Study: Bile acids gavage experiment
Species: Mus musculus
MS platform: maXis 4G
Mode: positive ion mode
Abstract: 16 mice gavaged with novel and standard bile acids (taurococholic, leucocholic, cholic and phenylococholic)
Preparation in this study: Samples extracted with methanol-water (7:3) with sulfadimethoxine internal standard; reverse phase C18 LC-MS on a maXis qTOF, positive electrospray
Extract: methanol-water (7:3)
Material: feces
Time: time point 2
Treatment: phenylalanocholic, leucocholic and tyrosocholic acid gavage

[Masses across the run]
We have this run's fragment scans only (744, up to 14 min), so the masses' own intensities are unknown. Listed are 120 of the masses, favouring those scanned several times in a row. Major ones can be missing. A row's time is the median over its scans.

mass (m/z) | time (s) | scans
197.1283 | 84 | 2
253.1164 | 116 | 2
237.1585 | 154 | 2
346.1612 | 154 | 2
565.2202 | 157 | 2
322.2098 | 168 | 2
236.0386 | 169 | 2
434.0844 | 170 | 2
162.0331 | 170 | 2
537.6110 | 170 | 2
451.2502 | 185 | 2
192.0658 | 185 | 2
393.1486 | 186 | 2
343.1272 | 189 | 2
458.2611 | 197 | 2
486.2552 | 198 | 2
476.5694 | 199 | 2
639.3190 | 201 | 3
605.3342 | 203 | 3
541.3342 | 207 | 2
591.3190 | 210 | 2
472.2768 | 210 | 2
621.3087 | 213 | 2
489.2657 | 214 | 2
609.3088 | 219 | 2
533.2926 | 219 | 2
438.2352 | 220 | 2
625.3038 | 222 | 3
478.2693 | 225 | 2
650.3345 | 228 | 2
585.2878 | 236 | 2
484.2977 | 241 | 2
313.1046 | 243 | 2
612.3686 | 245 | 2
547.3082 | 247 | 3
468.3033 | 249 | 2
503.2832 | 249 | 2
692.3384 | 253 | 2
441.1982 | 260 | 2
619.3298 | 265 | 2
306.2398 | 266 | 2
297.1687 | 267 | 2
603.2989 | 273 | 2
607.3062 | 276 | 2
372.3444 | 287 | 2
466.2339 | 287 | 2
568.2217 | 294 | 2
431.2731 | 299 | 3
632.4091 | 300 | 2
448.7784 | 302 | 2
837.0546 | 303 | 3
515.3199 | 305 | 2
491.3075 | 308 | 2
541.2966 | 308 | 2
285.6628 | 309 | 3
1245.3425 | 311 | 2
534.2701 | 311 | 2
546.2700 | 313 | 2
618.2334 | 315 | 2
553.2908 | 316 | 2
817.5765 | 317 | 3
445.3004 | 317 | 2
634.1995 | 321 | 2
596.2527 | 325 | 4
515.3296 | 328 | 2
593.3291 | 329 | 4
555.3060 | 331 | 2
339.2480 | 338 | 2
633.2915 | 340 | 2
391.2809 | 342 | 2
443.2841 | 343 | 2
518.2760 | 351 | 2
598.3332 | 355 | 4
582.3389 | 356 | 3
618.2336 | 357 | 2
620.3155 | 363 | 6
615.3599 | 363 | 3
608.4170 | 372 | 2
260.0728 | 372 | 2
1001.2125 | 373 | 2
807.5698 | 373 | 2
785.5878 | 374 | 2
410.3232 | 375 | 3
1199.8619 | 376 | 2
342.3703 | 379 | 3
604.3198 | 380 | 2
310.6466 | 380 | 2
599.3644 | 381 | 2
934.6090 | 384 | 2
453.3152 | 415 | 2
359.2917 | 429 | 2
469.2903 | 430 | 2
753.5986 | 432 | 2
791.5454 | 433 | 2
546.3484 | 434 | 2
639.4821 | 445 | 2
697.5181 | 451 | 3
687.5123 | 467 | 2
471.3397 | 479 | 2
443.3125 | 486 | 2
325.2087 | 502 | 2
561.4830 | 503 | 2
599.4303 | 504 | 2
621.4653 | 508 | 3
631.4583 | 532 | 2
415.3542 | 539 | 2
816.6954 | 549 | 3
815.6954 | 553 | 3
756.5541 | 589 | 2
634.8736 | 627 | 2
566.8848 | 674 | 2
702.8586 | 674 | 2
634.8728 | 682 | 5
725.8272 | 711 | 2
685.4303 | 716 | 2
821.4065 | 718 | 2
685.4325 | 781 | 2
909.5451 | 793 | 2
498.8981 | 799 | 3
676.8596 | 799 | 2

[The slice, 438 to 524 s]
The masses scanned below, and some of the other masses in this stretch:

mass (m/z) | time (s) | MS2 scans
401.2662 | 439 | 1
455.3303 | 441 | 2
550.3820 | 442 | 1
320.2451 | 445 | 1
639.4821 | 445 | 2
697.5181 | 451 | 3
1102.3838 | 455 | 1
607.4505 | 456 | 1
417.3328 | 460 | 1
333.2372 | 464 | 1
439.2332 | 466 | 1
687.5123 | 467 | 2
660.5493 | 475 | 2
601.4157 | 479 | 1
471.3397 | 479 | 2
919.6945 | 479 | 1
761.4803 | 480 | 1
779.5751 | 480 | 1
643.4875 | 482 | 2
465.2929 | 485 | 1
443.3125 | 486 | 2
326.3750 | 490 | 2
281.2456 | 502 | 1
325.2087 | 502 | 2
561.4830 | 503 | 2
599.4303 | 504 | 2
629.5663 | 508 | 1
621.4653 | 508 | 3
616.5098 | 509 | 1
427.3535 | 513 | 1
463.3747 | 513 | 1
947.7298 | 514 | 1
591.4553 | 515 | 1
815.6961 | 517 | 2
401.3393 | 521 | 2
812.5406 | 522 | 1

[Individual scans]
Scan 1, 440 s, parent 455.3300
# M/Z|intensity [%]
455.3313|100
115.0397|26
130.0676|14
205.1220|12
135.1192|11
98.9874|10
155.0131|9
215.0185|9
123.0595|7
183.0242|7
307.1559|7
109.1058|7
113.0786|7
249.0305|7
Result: Composition C24H48NaO6+; not identified further. A better scan would help confirm this.

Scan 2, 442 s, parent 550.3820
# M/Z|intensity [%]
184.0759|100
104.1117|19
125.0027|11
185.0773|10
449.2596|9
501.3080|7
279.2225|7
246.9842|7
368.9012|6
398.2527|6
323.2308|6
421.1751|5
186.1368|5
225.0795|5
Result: Tentatively the lipid LPC 20:1 or its isomer PC O-20:1 (C28H56NO7P, [M+H]+).
Annotated peaks: 184.0759 = C12H10NO+

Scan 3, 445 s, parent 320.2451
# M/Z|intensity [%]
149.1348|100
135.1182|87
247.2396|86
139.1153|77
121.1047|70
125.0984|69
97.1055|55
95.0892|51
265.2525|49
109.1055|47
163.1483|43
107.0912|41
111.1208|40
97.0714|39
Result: No annotation.

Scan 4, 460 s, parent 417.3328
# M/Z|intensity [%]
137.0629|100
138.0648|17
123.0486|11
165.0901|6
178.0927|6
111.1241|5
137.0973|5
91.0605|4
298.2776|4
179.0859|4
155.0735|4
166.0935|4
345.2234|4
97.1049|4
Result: Ion formula probably C27H45O3+. Some main peaks are unassigned, so the spectrum may be mixed.

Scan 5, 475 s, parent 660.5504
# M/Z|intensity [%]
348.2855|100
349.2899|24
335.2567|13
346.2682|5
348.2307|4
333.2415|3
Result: Ion formula probably C41H74NO5+.
Annotated peaks: 335.2567 = C21H35O3+

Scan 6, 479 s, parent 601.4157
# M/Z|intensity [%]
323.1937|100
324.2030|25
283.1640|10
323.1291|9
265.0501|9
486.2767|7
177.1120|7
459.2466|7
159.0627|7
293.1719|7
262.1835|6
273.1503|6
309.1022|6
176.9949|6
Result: No confident match or formula.

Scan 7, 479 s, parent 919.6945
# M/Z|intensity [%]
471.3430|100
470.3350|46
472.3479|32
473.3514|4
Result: Ion formula probably C56H96NaO8+.
Annotated peaks: 470.3350 = C28H47NaO4+•; 471.3430 = C28H48NaO4+

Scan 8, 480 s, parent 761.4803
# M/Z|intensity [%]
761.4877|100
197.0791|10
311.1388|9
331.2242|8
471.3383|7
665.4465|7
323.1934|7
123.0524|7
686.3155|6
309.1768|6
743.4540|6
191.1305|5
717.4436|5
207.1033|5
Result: Likely formula C42H66N4O7 ([M+Na]+, ion C42H66N4NaO7+). Another ion of the same compound would help confirm this.
Annotated peaks: 207.1033 = C12H15O3+; 717.4436 = C41H62N2NaO7+ loss of CH4N2; 761.4877 = C42H66N4NaO7+ precursor

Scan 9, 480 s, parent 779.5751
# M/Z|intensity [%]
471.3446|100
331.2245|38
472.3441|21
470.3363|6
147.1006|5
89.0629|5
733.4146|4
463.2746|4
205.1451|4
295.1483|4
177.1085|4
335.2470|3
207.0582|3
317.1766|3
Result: Ion formula probably C47H80NaO7+.
Annotated peaks: 147.1006 = C7H15O3+; 331.2245 = C19H32NaO3+

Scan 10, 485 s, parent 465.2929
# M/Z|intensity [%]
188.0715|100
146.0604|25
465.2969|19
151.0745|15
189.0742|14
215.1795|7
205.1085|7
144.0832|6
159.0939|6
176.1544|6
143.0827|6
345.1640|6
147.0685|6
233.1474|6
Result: Ion formula probably C28H42NaO4+. Another ion of the same compound would help confirm this. Some main peaks are unassigned, so the spectrum may be mixed.

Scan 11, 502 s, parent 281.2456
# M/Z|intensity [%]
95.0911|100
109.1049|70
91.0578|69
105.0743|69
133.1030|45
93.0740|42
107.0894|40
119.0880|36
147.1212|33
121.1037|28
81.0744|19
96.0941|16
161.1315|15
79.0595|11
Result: Composition C18H33O2+; not identified further. Some main peaks are unassigned, so the spectrum may be mixed.

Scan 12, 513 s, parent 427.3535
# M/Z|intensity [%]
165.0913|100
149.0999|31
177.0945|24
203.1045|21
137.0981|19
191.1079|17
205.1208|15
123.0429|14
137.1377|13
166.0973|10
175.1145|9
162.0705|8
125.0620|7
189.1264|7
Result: Likely formula C29H46O2 ([M+H]+, ion C29H47O2+).

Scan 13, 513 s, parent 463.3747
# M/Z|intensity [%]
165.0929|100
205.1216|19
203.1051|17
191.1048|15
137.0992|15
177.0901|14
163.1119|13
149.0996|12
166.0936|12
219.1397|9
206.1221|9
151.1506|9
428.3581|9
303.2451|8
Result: Composition C29H51O4+; not identified further. A better scan would help confirm this. Some main peaks are unassigned, so the spectrum may be mixed.

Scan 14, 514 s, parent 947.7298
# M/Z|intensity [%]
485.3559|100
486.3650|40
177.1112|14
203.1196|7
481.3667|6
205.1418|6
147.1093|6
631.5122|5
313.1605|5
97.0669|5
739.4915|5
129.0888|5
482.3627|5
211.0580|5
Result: Ion formula probably C58H100NaO8+. Another ion of the same compound would help confirm this.

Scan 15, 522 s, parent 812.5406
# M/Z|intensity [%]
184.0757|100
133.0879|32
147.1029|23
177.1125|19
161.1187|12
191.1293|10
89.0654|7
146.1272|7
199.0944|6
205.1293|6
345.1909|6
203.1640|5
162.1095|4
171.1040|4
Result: Ion formula probably C44H79NO10P+. Class: Glycerophospholipids.
Annotated peaks: 147.1029 = C7H15O3+; 161.1187 = C8H17O3+; 184.0757 = C12H10NO+; 191.1293 = C9H19O4+; 203.1640 = C11H23O3+; 345.1909 = C17H29O7+

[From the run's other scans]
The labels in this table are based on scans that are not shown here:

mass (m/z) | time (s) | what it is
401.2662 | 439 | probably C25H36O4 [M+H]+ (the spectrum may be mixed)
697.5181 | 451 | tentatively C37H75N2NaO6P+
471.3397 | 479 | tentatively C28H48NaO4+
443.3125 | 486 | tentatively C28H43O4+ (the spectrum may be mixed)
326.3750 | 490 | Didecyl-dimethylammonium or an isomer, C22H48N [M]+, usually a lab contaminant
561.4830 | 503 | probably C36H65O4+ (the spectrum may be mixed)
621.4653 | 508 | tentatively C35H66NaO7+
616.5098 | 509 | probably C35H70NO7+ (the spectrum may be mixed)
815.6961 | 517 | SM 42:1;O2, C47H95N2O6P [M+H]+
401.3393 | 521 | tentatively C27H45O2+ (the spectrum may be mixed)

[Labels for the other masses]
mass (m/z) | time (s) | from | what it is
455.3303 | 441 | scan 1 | probably C24H48NaO6+
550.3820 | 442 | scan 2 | tentatively LPC 20:1 or its isomer PC O-20:1, C28H56NO7P [M+H]+
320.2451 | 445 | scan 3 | unknown
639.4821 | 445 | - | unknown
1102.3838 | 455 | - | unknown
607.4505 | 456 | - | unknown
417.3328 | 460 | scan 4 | tentatively C27H45O3+ (the spectrum may be mixed)
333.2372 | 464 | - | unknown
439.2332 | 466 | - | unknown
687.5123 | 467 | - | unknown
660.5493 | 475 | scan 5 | tentatively C41H74NO5+
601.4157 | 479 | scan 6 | unknown
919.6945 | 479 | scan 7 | tentatively C56H96NaO8+
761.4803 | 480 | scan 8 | probably C42H66N4O7 [M+Na]+
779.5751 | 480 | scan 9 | tentatively C47H80NaO7+
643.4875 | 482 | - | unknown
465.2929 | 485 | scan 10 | tentatively C28H42NaO4+ (the spectrum may be mixed)
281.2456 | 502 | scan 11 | probably C18H33O2+ (the spectrum may be mixed)
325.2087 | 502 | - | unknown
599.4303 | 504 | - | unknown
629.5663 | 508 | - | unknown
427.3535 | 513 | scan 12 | probably C29H46O2 [M+H]+
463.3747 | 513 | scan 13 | probably C29H51O4+ (the spectrum may be mixed)
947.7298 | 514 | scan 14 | tentatively C58H100NaO8+
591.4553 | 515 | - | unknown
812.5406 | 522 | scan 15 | tentatively C44H79NO10P+